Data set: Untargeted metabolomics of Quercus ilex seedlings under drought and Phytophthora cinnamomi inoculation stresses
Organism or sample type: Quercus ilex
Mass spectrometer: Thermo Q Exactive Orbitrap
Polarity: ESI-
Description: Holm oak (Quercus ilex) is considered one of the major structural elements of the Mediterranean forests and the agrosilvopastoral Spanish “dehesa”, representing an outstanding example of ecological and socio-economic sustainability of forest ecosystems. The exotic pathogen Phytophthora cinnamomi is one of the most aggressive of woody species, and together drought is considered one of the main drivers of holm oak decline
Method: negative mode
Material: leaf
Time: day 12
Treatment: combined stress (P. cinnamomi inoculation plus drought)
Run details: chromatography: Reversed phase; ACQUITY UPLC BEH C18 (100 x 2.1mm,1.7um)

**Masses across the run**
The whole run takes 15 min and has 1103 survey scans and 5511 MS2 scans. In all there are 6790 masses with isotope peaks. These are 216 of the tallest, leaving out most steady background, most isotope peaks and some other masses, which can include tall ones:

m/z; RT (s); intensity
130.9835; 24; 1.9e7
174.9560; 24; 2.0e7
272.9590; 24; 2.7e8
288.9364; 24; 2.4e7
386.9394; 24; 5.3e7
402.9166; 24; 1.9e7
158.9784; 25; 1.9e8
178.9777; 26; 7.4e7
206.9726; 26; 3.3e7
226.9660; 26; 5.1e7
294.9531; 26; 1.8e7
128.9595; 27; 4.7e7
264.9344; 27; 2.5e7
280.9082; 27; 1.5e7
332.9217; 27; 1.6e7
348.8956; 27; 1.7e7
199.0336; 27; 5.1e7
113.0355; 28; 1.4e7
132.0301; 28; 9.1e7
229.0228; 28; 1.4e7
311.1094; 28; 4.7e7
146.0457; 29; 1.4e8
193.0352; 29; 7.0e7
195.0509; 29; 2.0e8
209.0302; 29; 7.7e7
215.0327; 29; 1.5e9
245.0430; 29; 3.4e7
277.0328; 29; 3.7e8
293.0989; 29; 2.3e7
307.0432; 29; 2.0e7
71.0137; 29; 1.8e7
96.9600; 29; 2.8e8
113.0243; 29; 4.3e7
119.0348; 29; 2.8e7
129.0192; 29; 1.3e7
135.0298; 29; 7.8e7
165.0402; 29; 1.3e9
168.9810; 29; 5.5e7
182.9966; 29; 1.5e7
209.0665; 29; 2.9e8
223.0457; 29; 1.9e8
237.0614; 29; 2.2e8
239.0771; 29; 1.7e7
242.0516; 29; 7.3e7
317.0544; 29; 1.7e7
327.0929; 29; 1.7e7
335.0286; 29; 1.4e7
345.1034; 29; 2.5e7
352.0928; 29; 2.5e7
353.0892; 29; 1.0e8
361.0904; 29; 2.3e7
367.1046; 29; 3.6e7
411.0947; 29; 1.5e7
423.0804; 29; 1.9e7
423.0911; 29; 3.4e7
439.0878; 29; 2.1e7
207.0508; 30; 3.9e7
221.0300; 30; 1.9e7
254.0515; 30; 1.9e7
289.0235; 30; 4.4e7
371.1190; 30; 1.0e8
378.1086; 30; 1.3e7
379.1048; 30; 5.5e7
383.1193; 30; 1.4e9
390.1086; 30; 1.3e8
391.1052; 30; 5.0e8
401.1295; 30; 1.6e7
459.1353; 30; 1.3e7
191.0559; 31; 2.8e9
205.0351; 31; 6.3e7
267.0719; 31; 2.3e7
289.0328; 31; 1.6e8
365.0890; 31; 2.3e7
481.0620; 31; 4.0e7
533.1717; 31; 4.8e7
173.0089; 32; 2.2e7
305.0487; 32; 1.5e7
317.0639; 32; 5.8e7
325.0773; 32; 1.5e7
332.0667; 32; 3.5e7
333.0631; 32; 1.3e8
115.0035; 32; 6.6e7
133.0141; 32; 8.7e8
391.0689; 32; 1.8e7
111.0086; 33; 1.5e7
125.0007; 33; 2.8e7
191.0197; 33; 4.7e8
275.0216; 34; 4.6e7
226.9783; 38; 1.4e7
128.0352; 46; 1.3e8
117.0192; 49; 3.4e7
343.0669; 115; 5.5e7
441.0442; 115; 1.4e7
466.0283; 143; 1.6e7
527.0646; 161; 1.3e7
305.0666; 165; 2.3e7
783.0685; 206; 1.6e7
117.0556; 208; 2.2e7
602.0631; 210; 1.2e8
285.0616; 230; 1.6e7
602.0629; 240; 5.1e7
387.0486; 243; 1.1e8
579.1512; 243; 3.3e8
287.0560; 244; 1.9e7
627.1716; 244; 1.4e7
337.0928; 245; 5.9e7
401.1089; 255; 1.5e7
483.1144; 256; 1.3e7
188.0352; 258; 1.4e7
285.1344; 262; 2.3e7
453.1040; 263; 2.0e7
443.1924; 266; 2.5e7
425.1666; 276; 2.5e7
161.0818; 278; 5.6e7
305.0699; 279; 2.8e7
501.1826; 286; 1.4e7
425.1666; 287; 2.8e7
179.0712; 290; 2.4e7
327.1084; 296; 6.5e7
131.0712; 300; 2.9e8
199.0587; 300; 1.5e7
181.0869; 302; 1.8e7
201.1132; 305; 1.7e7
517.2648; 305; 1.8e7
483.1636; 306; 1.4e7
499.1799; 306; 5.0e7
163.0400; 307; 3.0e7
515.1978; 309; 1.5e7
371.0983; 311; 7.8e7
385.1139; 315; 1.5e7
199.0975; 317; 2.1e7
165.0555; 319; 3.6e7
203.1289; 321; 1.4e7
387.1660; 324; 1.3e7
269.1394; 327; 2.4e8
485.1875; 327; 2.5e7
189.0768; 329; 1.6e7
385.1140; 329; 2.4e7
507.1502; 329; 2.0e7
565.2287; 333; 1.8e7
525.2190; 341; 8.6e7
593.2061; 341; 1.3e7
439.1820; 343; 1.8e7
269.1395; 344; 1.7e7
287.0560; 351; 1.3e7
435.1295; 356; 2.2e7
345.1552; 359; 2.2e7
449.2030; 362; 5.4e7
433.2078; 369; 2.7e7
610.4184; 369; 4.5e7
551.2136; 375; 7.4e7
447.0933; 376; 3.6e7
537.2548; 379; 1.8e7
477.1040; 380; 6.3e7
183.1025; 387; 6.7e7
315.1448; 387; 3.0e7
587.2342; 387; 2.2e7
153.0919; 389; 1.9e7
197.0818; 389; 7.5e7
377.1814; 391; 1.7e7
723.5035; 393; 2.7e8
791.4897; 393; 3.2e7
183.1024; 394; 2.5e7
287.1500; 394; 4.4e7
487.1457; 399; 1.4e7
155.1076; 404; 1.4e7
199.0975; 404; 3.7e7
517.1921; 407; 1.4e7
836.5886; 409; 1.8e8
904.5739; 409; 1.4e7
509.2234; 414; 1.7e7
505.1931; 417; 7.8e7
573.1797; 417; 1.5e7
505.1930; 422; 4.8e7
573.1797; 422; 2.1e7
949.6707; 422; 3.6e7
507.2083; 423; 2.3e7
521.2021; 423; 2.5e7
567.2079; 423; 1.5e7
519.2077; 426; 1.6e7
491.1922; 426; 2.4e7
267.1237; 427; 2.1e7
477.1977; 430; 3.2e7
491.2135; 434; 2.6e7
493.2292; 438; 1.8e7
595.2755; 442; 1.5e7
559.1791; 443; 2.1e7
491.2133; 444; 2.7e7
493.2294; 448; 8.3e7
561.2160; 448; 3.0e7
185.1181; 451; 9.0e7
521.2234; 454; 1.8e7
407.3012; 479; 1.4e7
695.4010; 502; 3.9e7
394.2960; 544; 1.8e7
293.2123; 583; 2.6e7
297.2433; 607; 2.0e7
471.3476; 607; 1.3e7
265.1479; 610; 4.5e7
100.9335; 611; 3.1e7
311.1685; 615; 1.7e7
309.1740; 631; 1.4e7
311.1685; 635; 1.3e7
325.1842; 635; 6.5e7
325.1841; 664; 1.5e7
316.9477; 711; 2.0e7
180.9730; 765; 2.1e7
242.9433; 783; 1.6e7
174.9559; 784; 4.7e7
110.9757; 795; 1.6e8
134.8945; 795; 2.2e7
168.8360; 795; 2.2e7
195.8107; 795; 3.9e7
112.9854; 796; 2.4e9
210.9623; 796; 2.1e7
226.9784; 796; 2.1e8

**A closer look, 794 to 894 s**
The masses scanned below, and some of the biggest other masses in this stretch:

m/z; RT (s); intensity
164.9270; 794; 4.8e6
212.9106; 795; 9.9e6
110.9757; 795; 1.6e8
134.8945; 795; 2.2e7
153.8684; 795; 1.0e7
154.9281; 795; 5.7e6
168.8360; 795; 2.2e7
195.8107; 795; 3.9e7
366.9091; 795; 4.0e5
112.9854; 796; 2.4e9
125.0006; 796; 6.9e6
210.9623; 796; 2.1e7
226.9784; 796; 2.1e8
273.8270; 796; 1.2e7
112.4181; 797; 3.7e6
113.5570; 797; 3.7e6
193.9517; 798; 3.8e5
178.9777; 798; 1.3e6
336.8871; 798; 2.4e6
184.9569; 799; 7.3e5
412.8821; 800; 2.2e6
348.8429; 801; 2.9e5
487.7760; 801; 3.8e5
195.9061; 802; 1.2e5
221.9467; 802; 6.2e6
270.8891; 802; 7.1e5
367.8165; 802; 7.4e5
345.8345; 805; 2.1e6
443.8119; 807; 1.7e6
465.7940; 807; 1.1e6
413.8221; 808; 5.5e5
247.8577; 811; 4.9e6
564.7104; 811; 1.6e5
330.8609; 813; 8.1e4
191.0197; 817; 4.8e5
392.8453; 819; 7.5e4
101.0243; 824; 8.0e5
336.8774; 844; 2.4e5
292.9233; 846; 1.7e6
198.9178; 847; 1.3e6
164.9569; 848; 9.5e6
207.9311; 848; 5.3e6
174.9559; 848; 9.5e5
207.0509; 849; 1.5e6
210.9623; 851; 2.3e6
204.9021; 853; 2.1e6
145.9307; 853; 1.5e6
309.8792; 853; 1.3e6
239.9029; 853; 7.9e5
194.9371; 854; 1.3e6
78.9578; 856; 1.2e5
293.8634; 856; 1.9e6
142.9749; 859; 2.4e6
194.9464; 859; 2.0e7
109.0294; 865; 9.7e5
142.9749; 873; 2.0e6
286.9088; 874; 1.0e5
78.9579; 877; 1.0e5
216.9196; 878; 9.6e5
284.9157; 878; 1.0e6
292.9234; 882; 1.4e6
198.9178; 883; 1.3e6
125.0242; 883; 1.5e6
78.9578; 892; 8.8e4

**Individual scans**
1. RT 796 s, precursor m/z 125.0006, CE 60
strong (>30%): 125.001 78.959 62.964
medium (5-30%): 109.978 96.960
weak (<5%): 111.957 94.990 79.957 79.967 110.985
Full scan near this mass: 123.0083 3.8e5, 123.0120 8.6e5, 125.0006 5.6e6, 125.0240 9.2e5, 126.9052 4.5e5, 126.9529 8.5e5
Putatively Dimethyl phosphate (C2H7O4P, [M-H]-): COP(=O)(O)OC.
Fragment ions:
  125.001 C2H6O4P- (precursor)
  110.985 CH4O4P- loss of CH2
  94.990 CH4O3P- loss of CH2O
  78.959 O3P- metaphosphate

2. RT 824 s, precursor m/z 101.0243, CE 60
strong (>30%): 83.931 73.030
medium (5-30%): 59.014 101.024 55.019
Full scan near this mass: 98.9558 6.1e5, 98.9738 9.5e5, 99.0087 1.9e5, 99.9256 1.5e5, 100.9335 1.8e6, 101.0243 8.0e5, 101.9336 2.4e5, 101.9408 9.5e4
Composition C4H5O3-; not identified further. The spectrum may be mixed.

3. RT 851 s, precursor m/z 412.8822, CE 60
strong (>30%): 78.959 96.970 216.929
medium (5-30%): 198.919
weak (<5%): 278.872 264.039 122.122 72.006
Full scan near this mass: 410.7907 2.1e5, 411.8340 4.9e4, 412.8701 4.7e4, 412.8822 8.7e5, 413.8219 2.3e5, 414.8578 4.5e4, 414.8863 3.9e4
Likely inorganic or metal-containing ion.

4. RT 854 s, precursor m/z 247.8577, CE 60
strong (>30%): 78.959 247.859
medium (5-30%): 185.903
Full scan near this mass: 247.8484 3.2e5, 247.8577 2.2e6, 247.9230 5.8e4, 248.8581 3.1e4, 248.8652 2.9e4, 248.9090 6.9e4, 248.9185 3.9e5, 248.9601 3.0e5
Likely inorganic or metal-containing ion.

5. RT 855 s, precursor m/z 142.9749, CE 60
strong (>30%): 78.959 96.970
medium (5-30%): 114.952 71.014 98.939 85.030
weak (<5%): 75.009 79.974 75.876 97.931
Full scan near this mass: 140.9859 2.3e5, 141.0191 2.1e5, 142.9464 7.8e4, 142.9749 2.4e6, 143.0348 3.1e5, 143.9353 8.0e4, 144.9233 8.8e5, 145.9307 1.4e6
Ion formula probably CH4O6P-.
Fragment ions:
  96.970 H2O4P- loss of CH2O2
  78.959 O3P- loss of CH2O2 + H2O

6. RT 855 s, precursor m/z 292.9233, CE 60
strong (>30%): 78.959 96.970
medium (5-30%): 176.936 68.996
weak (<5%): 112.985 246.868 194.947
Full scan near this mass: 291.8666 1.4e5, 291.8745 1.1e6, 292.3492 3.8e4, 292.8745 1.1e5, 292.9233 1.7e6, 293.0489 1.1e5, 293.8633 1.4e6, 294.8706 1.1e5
Likely inorganic or metal-containing ion.

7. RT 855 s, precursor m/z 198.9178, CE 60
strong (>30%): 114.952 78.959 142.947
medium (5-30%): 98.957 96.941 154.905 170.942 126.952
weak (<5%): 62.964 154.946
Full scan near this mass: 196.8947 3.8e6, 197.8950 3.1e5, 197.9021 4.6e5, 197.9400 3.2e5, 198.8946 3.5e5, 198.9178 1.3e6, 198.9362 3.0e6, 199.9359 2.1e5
Likely inorganic or metal-containing ion. The spectrum may be mixed.

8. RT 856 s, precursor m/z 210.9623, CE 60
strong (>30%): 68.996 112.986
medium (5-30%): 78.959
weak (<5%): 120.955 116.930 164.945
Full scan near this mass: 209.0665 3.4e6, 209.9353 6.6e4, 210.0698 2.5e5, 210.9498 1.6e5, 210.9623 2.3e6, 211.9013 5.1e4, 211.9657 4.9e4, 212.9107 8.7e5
Ion formula probably C2H5NaO8P-. This ion alone may not settle the call.
Fragment ions:
  112.986 C2H2NaO4- loss of H3PO4
  78.959 O3P-
  68.996 CH2NaO2-

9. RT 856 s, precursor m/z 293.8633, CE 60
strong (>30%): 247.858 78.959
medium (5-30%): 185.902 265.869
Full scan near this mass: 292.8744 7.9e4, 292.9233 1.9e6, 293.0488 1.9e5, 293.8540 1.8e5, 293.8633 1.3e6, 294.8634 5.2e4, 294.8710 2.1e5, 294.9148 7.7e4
Likely inorganic or metal-containing ion.

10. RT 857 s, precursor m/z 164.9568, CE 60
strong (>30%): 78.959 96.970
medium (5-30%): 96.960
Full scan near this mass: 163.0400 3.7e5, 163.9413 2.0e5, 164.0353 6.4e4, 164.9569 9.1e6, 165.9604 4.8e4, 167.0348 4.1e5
Ion formula probably CH3NaO6P-. This ion alone may not settle the call.
Fragment ions:
  96.970 H2O4P- loss of CHNaO2
  78.959 O3P- loss of CH3NaO3

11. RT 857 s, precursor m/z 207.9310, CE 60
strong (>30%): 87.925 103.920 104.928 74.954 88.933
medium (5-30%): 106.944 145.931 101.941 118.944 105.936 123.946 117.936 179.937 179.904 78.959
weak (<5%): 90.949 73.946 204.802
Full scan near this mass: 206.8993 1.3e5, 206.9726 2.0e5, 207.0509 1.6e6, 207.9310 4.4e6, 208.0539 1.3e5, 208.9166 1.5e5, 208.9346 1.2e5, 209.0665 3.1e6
Likely inorganic or metal-containing ion.

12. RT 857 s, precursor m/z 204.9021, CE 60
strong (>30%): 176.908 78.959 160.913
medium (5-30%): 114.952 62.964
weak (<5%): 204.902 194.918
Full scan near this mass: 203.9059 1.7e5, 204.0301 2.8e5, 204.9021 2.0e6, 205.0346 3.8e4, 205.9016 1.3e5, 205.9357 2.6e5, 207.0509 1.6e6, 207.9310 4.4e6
Likely inorganic or metal-containing ion.

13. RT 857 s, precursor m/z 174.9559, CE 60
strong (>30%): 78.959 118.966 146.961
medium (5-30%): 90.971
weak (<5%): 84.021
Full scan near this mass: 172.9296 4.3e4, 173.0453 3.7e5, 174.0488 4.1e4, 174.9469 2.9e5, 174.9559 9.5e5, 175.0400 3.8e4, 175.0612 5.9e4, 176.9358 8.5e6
Likely inorganic or metal-containing ion.

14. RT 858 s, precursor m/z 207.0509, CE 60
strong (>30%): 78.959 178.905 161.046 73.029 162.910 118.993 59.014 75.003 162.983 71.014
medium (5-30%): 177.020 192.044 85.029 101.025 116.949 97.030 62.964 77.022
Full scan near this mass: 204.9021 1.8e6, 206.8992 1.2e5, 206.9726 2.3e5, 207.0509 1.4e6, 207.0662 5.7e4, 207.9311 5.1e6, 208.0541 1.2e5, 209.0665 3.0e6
Composition C7H11O7-; not identified further. Much of the strong signal is not assigned to this ion.

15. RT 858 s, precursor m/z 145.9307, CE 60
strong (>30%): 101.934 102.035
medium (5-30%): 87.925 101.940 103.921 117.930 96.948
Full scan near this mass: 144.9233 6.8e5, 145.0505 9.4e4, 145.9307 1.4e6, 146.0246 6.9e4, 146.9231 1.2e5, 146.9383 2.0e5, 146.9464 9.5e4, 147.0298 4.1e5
Likely inorganic or metal-containing ion.

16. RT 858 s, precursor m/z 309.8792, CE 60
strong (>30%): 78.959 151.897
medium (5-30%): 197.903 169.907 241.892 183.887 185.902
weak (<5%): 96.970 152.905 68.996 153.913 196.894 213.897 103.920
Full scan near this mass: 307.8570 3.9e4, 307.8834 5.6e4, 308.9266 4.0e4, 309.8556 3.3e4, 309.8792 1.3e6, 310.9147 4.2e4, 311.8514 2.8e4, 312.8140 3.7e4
Likely inorganic or metal-containing ion.

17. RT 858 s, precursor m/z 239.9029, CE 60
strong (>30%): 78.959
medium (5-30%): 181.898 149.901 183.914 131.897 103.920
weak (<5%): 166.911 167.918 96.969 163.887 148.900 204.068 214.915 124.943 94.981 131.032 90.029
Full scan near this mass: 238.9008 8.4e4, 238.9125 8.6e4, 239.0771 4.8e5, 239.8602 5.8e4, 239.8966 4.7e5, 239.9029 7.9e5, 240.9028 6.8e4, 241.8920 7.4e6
Likely inorganic or metal-containing ion.

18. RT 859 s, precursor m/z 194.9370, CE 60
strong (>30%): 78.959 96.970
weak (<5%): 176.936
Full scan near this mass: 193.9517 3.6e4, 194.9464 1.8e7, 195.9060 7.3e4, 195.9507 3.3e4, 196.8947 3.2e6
Likely inorganic or metal-containing ion. The spectrum may be mixed.

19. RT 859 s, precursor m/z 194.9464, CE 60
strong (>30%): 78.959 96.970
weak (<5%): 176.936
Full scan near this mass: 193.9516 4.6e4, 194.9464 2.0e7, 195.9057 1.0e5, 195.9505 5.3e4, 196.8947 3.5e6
Likely inorganic or metal-containing ion.

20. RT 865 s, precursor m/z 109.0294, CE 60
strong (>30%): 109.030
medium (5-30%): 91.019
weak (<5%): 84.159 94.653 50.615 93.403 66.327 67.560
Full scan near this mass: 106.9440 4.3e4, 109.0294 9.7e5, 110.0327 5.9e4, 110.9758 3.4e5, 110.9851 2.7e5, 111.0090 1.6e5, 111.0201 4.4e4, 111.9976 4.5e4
Composition C6H5O2-; not identified further. This scan alone may not settle the call.

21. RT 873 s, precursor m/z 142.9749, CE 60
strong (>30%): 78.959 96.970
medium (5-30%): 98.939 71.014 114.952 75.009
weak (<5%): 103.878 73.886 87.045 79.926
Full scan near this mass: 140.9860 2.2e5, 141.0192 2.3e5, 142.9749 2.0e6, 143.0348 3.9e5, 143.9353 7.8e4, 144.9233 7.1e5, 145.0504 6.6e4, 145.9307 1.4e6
Ion formula probably CH4O6P-.
Fragment ions:
  96.970 H2O4P- loss of CH2O2
  78.959 O3P- loss of CH2O2 + H2O

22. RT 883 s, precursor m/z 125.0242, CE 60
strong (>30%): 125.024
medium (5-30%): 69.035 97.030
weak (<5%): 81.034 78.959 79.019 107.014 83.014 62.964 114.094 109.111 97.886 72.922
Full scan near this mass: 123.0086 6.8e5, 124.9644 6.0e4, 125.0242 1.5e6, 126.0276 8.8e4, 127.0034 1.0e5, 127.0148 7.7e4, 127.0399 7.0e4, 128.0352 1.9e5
Tentative: Pyrogallol (C6H6O3, [M-H]-), Oc1cccc(O)c1O, or a close isomer. The isomer 1,2,4-benzenetriol (Oc1ccc(O)c(O)c1) fits about as well.
Fragment ions:
  125.024 C6H5O3- (precursor)
  97.030 C5H5O2- loss of CO
  81.034 C5H5O- loss of CO2
  79.019 C5H3O- loss of CH2O2
  69.035 C4H5O- loss of C2O2

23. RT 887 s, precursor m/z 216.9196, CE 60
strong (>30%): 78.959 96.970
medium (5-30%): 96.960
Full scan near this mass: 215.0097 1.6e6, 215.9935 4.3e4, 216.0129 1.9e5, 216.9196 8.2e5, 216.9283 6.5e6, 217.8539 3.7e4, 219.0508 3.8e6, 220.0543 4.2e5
Likely inorganic or metal-containing ion. The spectrum may be mixed.

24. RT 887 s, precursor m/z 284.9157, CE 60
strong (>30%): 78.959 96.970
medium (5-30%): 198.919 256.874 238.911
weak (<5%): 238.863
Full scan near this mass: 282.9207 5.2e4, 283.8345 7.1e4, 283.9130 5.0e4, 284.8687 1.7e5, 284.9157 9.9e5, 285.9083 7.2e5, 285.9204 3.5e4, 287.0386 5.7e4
Likely inorganic or metal-containing ion.

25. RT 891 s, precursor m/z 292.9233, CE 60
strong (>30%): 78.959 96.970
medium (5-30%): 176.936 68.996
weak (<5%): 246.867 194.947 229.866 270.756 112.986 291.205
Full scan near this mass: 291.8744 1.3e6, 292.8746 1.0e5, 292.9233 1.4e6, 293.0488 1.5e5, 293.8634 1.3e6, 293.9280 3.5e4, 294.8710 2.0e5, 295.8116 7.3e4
Likely inorganic or metal-containing ion.

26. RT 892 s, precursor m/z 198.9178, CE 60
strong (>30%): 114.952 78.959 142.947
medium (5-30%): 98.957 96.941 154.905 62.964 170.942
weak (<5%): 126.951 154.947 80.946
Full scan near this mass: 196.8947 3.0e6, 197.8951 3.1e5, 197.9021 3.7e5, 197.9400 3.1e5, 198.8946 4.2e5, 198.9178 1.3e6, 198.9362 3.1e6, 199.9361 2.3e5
Likely inorganic or metal-containing ion. The spectrum may be mixed.

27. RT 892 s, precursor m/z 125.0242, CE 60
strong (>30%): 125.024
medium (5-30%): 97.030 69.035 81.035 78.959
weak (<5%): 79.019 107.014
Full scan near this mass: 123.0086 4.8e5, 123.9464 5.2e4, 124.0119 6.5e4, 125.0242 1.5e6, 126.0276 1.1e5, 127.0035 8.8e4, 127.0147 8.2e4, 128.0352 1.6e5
Level 2: Pyrogallol | C6H6O3 | [M-H]- | Oc1cccc(O)c1O.
Fragment ions:
  125.024 C6H5O3- (precursor)
  97.030 C5H5O2- loss of CO
  81.035 C5H5O- loss of CO2
  79.019 C5H3O- loss of CH2O2
  69.035 C4H5O- loss of C2O2

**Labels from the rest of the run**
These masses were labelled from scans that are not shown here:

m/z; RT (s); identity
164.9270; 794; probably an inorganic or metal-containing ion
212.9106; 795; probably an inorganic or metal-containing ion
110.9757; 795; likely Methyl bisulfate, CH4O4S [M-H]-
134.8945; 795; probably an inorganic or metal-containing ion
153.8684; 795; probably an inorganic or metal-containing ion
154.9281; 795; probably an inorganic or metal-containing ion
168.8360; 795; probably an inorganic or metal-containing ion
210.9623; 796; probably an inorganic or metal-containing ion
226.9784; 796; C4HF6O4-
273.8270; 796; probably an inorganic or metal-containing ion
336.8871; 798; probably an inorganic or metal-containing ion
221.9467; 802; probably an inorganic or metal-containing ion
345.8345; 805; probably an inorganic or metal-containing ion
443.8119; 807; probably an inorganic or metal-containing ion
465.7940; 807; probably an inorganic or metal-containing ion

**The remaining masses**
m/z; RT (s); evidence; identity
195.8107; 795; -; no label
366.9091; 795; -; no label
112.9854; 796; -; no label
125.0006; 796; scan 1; putatively Dimethyl phosphate, C2H7O4P [M-H]-
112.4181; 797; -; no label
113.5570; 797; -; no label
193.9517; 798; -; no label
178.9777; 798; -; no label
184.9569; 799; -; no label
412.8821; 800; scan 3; probably an inorganic or metal-containing ion
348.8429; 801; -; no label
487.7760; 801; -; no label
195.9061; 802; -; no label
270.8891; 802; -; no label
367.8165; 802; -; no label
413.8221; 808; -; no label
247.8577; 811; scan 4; probably an inorganic or metal-containing ion
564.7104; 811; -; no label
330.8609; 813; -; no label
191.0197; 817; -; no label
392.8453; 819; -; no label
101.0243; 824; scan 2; probably C4H5O3- (the spectrum may be mixed)
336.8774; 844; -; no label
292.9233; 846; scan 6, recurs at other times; probably an inorganic or metal-containing ion (perhaps background, or a peak's tail)
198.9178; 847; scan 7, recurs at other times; probably an inorganic or metal-containing ion (perhaps background, or a peak's tail)
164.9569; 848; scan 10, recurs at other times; tentatively CH3NaO6P- (perhaps background, or a peak's tail)
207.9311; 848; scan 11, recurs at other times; probably an inorganic or metal-containing ion (perhaps background, or a peak's tail)
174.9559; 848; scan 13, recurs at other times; probably an inorganic or metal-containing ion (perhaps background, or a peak's tail)
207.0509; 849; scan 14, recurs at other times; probably C7H11O7- (the spectrum may be mixed) (perhaps background, or a peak's tail)
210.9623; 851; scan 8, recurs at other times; tentatively C2H5NaO8P- (perhaps background, or a peak's tail)
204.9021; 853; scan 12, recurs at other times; probably an inorganic or metal-containing ion (perhaps background, or a peak's tail)
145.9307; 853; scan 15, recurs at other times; probably an inorganic or metal-containing ion (perhaps background, or a peak's tail)
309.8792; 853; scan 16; probably an inorganic or metal-containing ion
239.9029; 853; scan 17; probably an inorganic or metal-containing ion
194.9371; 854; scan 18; probably an inorganic or metal-containing ion
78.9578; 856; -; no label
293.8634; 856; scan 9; probably an inorganic or metal-containing ion
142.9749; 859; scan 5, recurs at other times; tentatively CH4O6P- (perhaps background, or a peak's tail)
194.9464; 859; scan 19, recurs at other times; probably an inorganic or metal-containing ion (perhaps background, or a peak's tail)
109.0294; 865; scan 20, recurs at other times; probably C6H5O2- (perhaps background, or a peak's tail)
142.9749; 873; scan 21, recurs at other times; tentatively CH4O6P- (perhaps background, or a peak's tail)
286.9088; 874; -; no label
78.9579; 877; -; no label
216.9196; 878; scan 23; probably an inorganic or metal-containing ion
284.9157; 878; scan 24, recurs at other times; probably an inorganic or metal-containing ion (perhaps background, or a peak's tail)
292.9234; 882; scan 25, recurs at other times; probably an inorganic or metal-containing ion (perhaps background, or a peak's tail)
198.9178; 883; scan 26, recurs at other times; probably an inorganic or metal-containing ion (perhaps background, or a peak's tail)
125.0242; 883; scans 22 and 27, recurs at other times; putatively Pyrogallol, C6H6O3 [M-H]- (perhaps background, or a peak's tail)
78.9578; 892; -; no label